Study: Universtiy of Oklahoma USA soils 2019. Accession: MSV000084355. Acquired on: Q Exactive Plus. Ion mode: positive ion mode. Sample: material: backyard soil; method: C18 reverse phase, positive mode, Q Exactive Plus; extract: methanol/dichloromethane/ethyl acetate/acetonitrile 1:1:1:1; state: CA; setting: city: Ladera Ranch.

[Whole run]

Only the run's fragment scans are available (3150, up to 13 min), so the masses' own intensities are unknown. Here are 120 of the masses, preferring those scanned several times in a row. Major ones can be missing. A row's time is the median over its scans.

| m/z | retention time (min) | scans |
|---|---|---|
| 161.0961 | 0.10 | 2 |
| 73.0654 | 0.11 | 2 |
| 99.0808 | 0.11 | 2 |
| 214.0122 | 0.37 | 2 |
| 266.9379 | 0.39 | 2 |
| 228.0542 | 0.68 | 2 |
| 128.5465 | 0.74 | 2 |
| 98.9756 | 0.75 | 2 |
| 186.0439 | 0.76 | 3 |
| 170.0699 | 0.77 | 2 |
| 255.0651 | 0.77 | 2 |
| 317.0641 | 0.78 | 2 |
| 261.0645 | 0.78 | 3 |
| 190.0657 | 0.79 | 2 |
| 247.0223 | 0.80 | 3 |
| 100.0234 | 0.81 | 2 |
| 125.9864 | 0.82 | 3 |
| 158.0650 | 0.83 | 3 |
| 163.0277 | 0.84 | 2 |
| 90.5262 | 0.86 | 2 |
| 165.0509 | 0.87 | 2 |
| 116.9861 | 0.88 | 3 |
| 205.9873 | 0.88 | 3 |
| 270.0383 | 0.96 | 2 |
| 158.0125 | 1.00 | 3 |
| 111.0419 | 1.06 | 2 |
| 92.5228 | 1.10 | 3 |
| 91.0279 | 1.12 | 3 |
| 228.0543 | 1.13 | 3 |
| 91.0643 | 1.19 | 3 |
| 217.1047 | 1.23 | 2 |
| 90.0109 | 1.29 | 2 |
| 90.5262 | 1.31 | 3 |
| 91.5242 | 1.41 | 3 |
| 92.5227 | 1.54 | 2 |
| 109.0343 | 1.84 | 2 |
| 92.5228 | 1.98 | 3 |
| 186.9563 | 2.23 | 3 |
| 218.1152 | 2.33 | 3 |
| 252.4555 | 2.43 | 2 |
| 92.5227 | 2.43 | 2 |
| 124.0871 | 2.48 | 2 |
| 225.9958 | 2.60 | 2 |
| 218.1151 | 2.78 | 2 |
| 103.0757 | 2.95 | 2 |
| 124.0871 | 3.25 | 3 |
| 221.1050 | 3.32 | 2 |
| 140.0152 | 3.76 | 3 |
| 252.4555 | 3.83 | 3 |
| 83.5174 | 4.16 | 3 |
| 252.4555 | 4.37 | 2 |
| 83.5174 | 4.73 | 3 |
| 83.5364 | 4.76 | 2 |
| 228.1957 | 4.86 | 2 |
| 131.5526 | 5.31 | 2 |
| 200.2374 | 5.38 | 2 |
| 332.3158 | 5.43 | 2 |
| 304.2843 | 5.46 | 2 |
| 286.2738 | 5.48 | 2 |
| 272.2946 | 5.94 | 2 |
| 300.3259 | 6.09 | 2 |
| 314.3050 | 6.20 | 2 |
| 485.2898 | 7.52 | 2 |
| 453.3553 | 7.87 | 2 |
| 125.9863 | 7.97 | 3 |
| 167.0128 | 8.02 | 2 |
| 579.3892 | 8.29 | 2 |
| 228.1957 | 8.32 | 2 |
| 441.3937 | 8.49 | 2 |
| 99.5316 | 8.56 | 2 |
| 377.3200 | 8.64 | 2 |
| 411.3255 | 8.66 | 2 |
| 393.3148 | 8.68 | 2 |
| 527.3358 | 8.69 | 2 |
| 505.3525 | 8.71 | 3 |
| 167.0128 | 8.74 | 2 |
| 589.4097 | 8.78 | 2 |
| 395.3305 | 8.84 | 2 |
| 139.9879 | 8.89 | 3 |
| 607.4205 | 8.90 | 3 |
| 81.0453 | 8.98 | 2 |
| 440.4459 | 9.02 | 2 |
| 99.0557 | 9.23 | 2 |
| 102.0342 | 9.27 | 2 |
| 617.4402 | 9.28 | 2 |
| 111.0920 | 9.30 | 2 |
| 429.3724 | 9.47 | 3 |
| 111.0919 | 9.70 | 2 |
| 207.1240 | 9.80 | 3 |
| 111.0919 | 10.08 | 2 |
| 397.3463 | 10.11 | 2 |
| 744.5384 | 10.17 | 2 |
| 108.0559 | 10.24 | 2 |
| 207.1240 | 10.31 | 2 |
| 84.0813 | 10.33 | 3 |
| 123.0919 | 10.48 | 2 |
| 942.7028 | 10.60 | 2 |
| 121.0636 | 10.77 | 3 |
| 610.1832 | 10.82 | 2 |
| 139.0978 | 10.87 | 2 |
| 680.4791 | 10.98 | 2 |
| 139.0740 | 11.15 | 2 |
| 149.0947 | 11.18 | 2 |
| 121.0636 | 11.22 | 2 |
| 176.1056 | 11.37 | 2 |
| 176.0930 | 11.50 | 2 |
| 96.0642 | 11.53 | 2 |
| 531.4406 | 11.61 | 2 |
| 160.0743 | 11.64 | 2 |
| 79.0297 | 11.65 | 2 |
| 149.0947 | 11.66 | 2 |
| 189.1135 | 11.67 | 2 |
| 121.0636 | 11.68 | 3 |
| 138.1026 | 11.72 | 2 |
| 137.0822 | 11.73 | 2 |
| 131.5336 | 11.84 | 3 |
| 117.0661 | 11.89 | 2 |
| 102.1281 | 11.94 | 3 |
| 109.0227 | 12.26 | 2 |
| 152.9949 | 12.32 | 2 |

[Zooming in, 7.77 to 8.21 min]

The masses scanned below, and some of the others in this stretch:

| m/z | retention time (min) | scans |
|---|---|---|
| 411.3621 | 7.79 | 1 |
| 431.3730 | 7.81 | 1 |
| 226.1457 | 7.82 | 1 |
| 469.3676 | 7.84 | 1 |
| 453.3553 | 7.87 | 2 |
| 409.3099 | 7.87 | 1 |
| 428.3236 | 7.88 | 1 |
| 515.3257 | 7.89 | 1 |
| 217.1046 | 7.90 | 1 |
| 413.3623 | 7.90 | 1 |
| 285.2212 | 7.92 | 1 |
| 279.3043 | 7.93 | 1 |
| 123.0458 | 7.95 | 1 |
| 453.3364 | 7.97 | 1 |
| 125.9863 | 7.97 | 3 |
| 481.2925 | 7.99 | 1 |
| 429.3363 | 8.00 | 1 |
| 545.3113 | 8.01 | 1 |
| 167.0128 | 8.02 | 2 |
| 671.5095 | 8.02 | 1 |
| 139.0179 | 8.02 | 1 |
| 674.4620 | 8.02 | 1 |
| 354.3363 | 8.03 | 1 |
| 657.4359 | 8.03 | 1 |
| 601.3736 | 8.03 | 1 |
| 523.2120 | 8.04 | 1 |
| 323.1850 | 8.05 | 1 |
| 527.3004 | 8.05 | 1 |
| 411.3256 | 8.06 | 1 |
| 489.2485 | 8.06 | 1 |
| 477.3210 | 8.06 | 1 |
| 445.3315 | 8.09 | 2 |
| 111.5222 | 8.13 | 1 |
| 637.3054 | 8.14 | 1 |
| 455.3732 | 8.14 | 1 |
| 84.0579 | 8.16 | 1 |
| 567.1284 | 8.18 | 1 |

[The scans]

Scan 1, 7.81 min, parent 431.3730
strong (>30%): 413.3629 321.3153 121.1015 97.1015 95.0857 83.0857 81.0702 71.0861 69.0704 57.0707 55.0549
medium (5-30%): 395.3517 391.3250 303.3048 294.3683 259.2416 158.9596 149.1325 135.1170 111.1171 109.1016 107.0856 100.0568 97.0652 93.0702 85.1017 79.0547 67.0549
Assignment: Tentatively the lipid MG 22:0;O (C25H50O5, [M+H]+).
Peak formulas, by exact mass:
55.0549 = C4H7+
57.0707 = C4H9+
67.0549 = C5H7+
69.0704 = C5H9+
71.0861 = C5H11+
79.0547 = C6H7+
81.0702 = C6H9+
83.0857 = C6H11+
85.1017 = C6H13+
93.0702 = C7H9+
95.0857 = C7H11+
97.0652 = C6H9O+
97.1015 = C7H13+
107.0856 = C8H11+
109.1016 = C8H13+
111.1171 = C8H15+
121.1015 = C9H13+
135.1170 = C10H15+
149.1325 = C11H17+
303.3048 = C22H39+
321.3153 = C22H41O+
395.3517 = C25H47O3+
413.3629 = C25H49O4+

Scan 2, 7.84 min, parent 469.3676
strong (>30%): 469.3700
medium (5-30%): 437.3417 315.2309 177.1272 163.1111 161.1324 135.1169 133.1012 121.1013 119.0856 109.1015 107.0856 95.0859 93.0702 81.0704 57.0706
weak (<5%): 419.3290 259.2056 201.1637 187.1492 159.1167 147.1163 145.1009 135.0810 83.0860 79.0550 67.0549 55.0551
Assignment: Ion C31H49O3+, likely [M+H]+ of C31H48O3; structure open.
Peak formulas, by exact mass:
55.0551 = C4H7+
57.0706 = C4H9+
67.0549 = C5H7+
79.0550 = C6H7+
81.0704 = C6H9+
83.0860 = C6H11+
93.0702 = C7H9+
95.0859 = C7H11+
107.0856 = C8H11+
109.1015 = C8H13+
119.0856 = C9H11+
121.1013 = C9H13+
133.1012 = C10H13+
135.0810 = C9H11O+
135.1169 = C10H15+
145.1009 = C11H13+
147.1163 = C11H15+
159.1167 = C12H15+
161.1324 = C12H17+
163.1111 = C11H15O+
177.1272 = C12H17O+
187.1492 = C14H19+
201.1637 = C15H21+
259.2056 = C18H27O+
315.2309 = C21H31O2+
437.3417 = C30H45O2+
469.3700 = C31H49O3+ precursor

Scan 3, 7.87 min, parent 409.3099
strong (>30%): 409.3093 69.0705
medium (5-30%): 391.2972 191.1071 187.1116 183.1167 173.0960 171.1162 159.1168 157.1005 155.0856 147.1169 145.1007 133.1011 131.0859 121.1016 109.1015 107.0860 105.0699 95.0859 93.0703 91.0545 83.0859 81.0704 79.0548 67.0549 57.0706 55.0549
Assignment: The ion is C28H41O2+.
Peak formulas, by exact mass:
55.0549 = C4H7+
57.0706 = C4H9+
67.0549 = C5H7+
69.0705 = C5H9+
79.0548 = C6H7+
81.0704 = C6H9+
83.0859 = C6H11+
91.0545 = C7H7+
93.0703 = C7H9+
95.0859 = C7H11+
105.0699 = C8H9+
107.0860 = C8H11+
109.1015 = C8H13+
121.1016 = C9H13+
131.0859 = C10H11+
133.1011 = C10H13+
145.1007 = C11H13+
147.1169 = C11H15+
155.0856 = C12H11+
157.1005 = C12H13+
159.1168 = C12H15+
171.1162 = C13H15+
173.0960 = C12H13O+
183.1167 = C14H15+
187.1116 = C13H15O+
191.1071 = C12H15O2+
409.3093 = C28H41O2+ precursor

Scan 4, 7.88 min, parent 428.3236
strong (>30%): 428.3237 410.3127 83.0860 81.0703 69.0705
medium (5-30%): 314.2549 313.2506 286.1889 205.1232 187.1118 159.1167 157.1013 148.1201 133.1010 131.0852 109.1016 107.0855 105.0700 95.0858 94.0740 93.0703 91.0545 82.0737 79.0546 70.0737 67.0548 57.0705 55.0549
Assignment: The ion is C28H43O3+. What was isolated is the M+1 isotope of that ion.

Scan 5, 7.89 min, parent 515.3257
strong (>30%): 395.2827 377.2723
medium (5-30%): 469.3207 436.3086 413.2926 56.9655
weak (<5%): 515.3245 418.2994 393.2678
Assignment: Neutral losses: CH2O2 to 469.3207. Tentative formulas, best first: C33H43N2O3+, score 0.30; C26H48N2O6P+, score 0.09.

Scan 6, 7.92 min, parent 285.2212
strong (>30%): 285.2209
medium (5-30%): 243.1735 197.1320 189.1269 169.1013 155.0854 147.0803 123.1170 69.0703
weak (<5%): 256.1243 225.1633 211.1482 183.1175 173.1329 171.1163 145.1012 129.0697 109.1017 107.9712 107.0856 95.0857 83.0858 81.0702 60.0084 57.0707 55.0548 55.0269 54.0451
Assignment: Ion C20H29O+, likely [M+H]+ of C20H28O; structure open.
Peak formulas, by exact mass:
55.0548 = C4H7+
57.0707 = C4H9+
69.0703 = C5H9+
81.0702 = C6H9+
83.0858 = C6H11+
95.0857 = C7H11+
107.0856 = C8H11+
109.1017 = C8H13+
123.1170 = C9H15+
129.0697 = C10H9+
145.1012 = C11H13+
147.0803 = C10H11O+
155.0854 = C12H11+
169.1013 = C13H13+
171.1163 = C13H15+
173.1329 = C13H17+
183.1175 = C14H15+
189.1269 = C13H17O+
197.1320 = C15H17+
211.1482 = C16H19+
225.1633 = C17H21+
243.1735 = C17H23O+
285.2209 = C20H29O+ precursor
Possible structures for C20H28O [M+H]+ (probability):
7-Dehydroabietanone, CC(C)c1ccc2c(c1)C(=O)CC1C(C)(C)CCCC21C (0.49)
none of these (0.51)

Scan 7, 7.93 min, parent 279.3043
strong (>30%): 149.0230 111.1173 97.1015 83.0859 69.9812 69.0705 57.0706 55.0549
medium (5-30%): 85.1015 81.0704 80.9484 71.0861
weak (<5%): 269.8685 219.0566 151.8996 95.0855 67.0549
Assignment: The ion is C20H39+.
Peak formulas, by exact mass:
55.0549 = C4H7+
57.0706 = C4H9+
67.0549 = C5H7+
69.0705 = C5H9+
71.0861 = C5H11+
81.0704 = C6H9+
83.0859 = C6H11+
85.1015 = C6H13+
97.1015 = C7H13+
111.1173 = C8H15+
Possible structures for C20H40O [M+H-H2O]+ (probability):
phytol, CC(=CCO)CCCC(C)CCCC(C)CCCC(C)C (0.38)
Isophytol, C=CC(C)(O)CCCC(C)CCCC(C)CCCC(C)C (0.06)
1-methylcyclononadecan-1-ol, CC1(O)CCCCCCCCCCCCCCCCCC1 (0.04)
2-methylnonadec-10-en-2-ol, CCCCCCCCC=CCCCCCCCC(C)(C)O (0.04)
none of these (0.48)

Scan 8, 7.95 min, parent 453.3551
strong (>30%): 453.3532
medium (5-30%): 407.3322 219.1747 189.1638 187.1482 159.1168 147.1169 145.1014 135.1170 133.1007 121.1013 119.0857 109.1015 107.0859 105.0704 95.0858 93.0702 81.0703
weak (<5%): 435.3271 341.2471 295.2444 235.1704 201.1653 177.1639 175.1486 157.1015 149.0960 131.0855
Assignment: Elutes with scan 1, and the two masses fit one molecule, C25H50O5, as [M+H]+ there and [M+Na]+ here. From this scan alone: Small ions: 159.1168 C12H15+, 157.1015 C12H13+, 149.0960 C10H13O+, 147.1169 C11H15+, 145.1014 C11H13+, 135.1170 C10H15+, 133.1007 C10H13+, 131.0855 C10H11+, 121.1013 C9H13+, 119.0857 C9H11+, 109.1015 C8H13+, 107.0859 C8H11+, 105.0704 C8H9+, 95.0858 C7H11+, 93.0702 C7H9+, 81.0703 C6H9+.

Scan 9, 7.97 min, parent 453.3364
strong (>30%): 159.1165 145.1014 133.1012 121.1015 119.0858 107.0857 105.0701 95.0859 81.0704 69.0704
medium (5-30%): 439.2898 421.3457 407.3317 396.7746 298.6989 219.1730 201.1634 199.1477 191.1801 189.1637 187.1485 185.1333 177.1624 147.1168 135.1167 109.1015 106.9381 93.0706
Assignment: The ion is C30H45O3+.
Peak formulas, by exact mass:
69.0704 = C5H9+
81.0704 = C6H9+
93.0706 = C7H9+
95.0859 = C7H11+
105.0701 = C8H9+
107.0857 = C8H11+
109.1015 = C8H13+
119.0858 = C9H11+
121.1015 = C9H13+
133.1012 = C10H13+
135.1167 = C10H15+
145.1014 = C11H13+
147.1168 = C11H15+
159.1165 = C12H15+
185.1333 = C14H17+
187.1485 = C14H19+
189.1637 = C14H21+
191.1801 = C14H23+
199.1477 = C15H19+
201.1634 = C15H21+
407.3317 = C29H43O+

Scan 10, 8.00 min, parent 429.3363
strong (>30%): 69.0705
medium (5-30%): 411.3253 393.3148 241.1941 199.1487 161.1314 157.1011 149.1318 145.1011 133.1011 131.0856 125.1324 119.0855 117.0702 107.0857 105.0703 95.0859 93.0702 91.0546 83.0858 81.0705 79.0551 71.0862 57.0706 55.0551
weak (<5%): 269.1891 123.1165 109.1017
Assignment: Putatively Ergosterol peroxide (C28H44O3, [M+H]+): CC(C)C(C)C=CC(C)C1CCC2C1(C)CCC1C23C=CC2(CC(O)CCC12C)OO3.
Peak formulas, by exact mass:
55.0551 = C4H7+
57.0706 = C4H9+
69.0705 = C5H9+
79.0551 = C6H7+
81.0705 = C6H9+
83.0858 = C6H11+
91.0546 = C7H7+
93.0702 = C7H9+
95.0859 = C7H11+
105.0703 = C8H9+
107.0857 = C8H11+
109.1017 = C8H13+
119.0855 = C9H11+
123.1165 = C9H15+
125.1324 = C9H17+
131.0856 = C10H11+
133.1011 = C10H13+
145.1011 = C11H13+
149.1318 = C11H17+
157.1011 = C12H13+
199.1487 = C15H19+
269.1891 = C19H25O+
393.3148 = C28H41O+
411.3253 = C28H43O2+

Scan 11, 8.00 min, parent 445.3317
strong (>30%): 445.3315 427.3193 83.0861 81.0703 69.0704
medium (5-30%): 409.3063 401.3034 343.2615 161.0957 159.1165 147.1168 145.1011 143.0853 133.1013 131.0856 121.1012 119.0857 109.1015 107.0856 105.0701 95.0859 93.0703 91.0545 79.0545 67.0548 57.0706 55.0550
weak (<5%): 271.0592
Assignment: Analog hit: Deoxycholic acid | CC(CCC(=O)O)C1CCC2C3CCC4CC(O)CCC4(C)C3CC(O)C12C | [M+H-H2O]+ | delta +70.0419 | +C4H6O. Ion formula C28H45O4+. The link is tentative.
Peak formulas, by exact mass:
55.0550 = C4H7+
67.0548 = C5H7+
69.0704 = C5H9+
79.0545 = C6H7+
81.0703 = C6H9+
83.0861 = C6H11+
91.0545 = C7H7+
93.0703 = C7H9+
95.0859 = C7H11+
105.0701 = C8H9+
107.0856 = C8H11+
109.1015 = C8H13+
119.0857 = C9H11+
121.1012 = C9H13+
131.0856 = C10H11+
133.1013 = C10H13+
143.0853 = C11H11+
145.1011 = C11H13+
147.1168 = C11H15+
159.1165 = C12H15+
161.0957 = C11H13O+
427.3193 = C28H43O3+
445.3315 = C28H45O4+ precursor

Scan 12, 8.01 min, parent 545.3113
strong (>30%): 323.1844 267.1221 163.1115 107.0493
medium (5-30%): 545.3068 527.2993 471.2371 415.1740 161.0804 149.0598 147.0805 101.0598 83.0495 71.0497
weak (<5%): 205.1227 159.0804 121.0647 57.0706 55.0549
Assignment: The ion is C31H45O8+. Likely class: Benzene and substituted derivatives.
Peak formulas, by exact mass:
55.0549 = C4H7+
71.0497 = C4H7O+
83.0495 = C5H7O+
101.0598 = C5H9O2+
107.0493 = C7H7O+
147.0805 = C10H11O+
149.0598 = C9H9O2+
159.0804 = C11H11O+
161.0804 = C7H13O4+
163.1115 = C11H15O+
267.1221 = C14H19O5+
323.1844 = C18H27O5+
415.1740 = C23H27O7+
471.2371 = C27H35O7+
527.2993 = C31H43O7+
545.3068 = C31H45O8+ precursor

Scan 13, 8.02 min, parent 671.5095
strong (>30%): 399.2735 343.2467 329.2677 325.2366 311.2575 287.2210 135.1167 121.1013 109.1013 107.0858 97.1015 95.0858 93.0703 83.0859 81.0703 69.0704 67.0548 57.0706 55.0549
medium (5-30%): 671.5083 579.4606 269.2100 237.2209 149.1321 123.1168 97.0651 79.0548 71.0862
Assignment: Tentative composition C38H71O9+.
Peak formulas, by exact mass:
55.0549 = C4H7+
57.0706 = C4H9+
67.0548 = C5H7+
69.0704 = C5H9+
71.0862 = C5H11+
79.0548 = C6H7+
81.0703 = C6H9+
83.0859 = C6H11+
93.0703 = C7H9+
95.0858 = C7H11+
97.0651 = C6H9O+
97.1015 = C7H13+
107.0858 = C8H11+
109.1013 = C8H13+
121.1013 = C9H13+
123.1168 = C9H15+
135.1167 = C10H15+
149.1321 = C11H17+
237.2209 = C16H29O+
287.2210 = C16H31O4+
311.2575 = C19H35O3+
325.2366 = C19H33O4+
329.2677 = C19H37O4+
343.2467 = C19H35O5+
399.2735 = C22H39O6+
579.4606 = C35H63O6+
671.5083 = C38H71O9+ precursor

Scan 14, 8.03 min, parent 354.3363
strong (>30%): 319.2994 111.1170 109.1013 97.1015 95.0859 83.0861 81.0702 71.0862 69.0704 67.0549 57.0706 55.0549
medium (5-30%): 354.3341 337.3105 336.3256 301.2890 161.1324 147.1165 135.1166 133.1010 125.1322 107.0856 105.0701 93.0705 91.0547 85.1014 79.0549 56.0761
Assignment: The ion is C22H44NO2+.
Peak formulas, by exact mass:
55.0549 = C4H7+
57.0706 = C4H9+
67.0549 = C5H7+
69.0704 = C5H9+
71.0862 = C5H11+
79.0549 = C6H7+
81.0702 = C6H9+
83.0861 = C6H11+
85.1014 = C6H13+
91.0547 = C7H7+
93.0705 = C7H9+
95.0859 = C7H11+
97.1015 = C7H13+
105.0701 = C8H9+
107.0856 = C8H11+
109.1013 = C8H13+
111.1170 = C8H15+
125.1322 = C9H17+
133.1010 = C10H13+
135.1166 = C10H15+
147.1165 = C11H15+
161.1324 = C12H17+
301.2890 = C22H37+
319.2994 = C22H39O+
336.3256 = C22H42NO+
337.3105 = C22H41O2+
354.3341 = C22H44NO2+ precursor

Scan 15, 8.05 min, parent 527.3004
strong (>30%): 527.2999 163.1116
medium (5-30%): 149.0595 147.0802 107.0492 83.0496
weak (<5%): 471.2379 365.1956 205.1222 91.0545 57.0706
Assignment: The ion is C31H43O7+. This ion alone may not settle the call.
Peak formulas, by exact mass:
83.0496 = C5H7O+
107.0492 = C7H7O+
147.0802 = C10H11O+
149.0595 = C9H9O2+
163.1116 = C11H15O+
527.2999 = C31H43O7+ precursor

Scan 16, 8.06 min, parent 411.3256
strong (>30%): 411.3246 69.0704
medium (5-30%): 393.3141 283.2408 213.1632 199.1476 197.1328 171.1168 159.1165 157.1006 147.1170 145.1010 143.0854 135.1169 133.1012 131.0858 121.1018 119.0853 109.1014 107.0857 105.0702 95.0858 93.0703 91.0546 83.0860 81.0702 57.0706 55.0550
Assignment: Appears at about the same time as scan 10, and together they fit one molecule, C28H44O3, as [M+H]+ there and [M+H-H2O]+ here. The ion is then C28H43O2+.
Peak formulas, by exact mass:
55.0550 = C4H7+
57.0706 = C4H9+
69.0704 = C5H9+
81.0702 = C6H9+
83.0860 = C6H11+
91.0546 = C7H7+
93.0703 = C7H9+
95.0858 = C7H11+
105.0702 = C8H9+
107.0857 = C8H11+
109.1014 = C8H13+
119.0853 = C9H11+
121.1018 = C9H13+
131.0858 = C10H11+
133.1012 = C10H13+
135.1169 = C10H15+
143.0854 = C11H11+
145.1010 = C11H13+
147.1170 = C11H15+
157.1006 = C12H13+
159.1165 = C12H15+
171.1168 = C13H15+
197.1328 = C15H17+
199.1476 = C15H19+
213.1632 = C16H21+
393.3141 = C28H41O+
411.3246 = C28H43O2+ precursor

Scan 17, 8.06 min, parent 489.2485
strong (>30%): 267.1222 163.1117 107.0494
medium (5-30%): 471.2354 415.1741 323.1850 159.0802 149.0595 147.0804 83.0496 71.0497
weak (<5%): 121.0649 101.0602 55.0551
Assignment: The ion is C27H37O8+.
Peak formulas, by exact mass:
71.0497 = C4H7O+
83.0496 = C5H7O+
101.0602 = C5H9O2+
107.0494 = C7H7O+
147.0804 = C10H11O+
149.0595 = C9H9O2+
159.0802 = C11H11O+
163.1117 = C11H15O+
267.1222 = C14H19O5+
323.1850 = C18H27O5+
415.1741 = C23H27O7+

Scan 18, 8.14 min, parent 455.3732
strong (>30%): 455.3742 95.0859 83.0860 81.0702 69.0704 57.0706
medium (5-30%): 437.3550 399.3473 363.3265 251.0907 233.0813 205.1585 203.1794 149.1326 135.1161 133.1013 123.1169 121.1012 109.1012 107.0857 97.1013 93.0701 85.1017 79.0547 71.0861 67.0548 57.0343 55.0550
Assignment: Tentative formulas, best first: C27H51O5+, score 0.78. The first would be C27H50O5 as [M+H]+. If C27H51O5+: fragments: 399.3473 C24H47O4+, 363.3265 C24H43O2+, 205.1585 C14H21O+, 203.1794 C15H23+, 149.1326 C11H17+, 135.1161 C10H15+, 133.1013 C10H13+, 123.1169 C9H15+, 121.1012 C9H13+, 109.1012 C8H13+, 107.0857 C8H11+, 97.1013 C7H13+, 95.0859 C7H11+, 93.0701 C7H9+, 85.1017 C6H13+, 83.0860 C6H11+, 81.0702 C6H9+, 79.0547 C6H7+, 71.0861 C5H11+, 69.0704 C5H9+, 67.0548 C5H7+, 57.0706 C4H9+, 57.0343 C3H5O+, 55.0550 C4H7+.

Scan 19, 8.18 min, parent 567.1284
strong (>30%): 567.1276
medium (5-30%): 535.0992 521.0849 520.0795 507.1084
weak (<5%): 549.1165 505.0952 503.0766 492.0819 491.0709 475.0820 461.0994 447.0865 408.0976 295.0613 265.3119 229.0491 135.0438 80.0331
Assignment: Ion C32H23O10+, likely [M+H]+ of C32H22O10; structure open. Likely class: Anthracenes.
Peak formulas, by exact mass:
135.0438 = C8H7O2+
229.0491 = C13H9O4+
295.0613 = C17H11O5+
447.0865 = C28H15O6+
475.0820 = C29H15O7+
507.1084 = C30H19O8+
520.0795 = C30H16O9+•
521.0849 = C30H17O9+
549.1165 = C32H21O9+
567.1276 = C32H23O10+ precursor
Possible structures for C32H22O10 [M+H]+ (probability):
Floribundone 1, COc1cc2c(c(O)c1-c1c(OC)cc(O)c3c1C(=O)c1cc(C)cc(O)c1C3=O)C(=O)c1c(O)cc(C)cc1C2=O (0.06)
7,7'-Biphyscion, COc1cc2c(c(O)c1-c1c(OC)cc3c(c1O)C(=O)c1c(O)cc(C)cc1C3=O)C(=O)c1c(O)cc(C)cc1C2=O (0.05)
none of these (0.89)

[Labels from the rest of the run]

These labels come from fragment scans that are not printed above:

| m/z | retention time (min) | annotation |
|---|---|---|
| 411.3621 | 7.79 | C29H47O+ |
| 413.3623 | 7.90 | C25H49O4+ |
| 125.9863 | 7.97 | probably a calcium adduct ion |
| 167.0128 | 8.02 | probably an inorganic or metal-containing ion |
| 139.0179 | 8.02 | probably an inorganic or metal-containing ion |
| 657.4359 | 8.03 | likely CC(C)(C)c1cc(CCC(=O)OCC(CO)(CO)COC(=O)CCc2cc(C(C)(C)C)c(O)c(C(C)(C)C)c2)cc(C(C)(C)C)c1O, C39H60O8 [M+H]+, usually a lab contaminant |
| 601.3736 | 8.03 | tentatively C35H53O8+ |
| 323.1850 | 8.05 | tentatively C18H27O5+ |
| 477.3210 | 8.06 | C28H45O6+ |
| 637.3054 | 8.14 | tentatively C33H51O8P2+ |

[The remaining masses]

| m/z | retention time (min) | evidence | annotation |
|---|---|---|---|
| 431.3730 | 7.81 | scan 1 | tentatively MG 22:0;O, C25H50O5 [M+H]+ |
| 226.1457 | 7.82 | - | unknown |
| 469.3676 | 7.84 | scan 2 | probably C31H48O3 [M+H]+ |
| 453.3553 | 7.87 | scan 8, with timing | probably [M+Na]+ of the molecule that gives 431.3730 (tentatively MG 22:0;O) |
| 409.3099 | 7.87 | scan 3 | C28H41O2+ |
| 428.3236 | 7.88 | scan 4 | perhaps an isotope peak of C28H43O3+ |
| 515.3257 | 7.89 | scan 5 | unknown |
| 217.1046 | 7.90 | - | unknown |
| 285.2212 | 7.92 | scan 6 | probably C20H28O [M+H]+ |
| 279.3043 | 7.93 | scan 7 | C20H39+ |
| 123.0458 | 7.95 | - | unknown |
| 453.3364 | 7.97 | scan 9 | C30H45O3+ |
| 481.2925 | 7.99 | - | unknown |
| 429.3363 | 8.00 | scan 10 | putatively Ergosterol peroxide, C28H44O3 [M+H]+ |
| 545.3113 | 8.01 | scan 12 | C31H45O8+ |
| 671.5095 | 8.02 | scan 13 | tentatively C38H71O9+ |
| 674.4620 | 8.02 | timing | probably [M+NH4]+ of the molecule that gives 657.4359 (C39H60O8), usually a lab contaminant |
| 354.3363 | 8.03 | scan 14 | C22H44NO2+ |
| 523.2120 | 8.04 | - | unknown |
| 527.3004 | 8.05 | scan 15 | probably C31H43O7+ |
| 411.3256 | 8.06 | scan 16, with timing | probably [M+H-H2O]+ of the molecule that gives 429.3363 (putatively Ergosterol peroxide) |
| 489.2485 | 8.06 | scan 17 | C27H37O8+ |
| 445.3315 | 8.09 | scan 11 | C28H45O4+ |
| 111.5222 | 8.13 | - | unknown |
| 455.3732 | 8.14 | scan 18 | unknown |
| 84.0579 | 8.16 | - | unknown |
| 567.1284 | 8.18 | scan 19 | probably C32H22O10 [M+H]+ |

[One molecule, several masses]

- At 7.81 min, 2 masses probably come from one molecule, tentatively MG 22:0;O (C25H50O5): 431.3730 [M+H]+ and 453.3553 [M+Na]+.
- At 8.00 min, 2 masses probably come from one molecule, putatively Ergosterol peroxide (C28H44O3): 429.3363 [M+H]+ and 411.3256 [M+H-H2O]+.
- At 8.03 min, 2 masses probably come from one molecule, likely CC(C)(C)c1cc(CCC(=O)OCC(CO)(CO)COC(=O)CCc2cc(C(C)(C)C)c(O)c(C(C)(C)C)c2)cc(C(C)(C)C)c1O (C39H60O8), usually a lab contaminant: 657.4359 [M+H]+ and 674.4620 [M+NH4]+.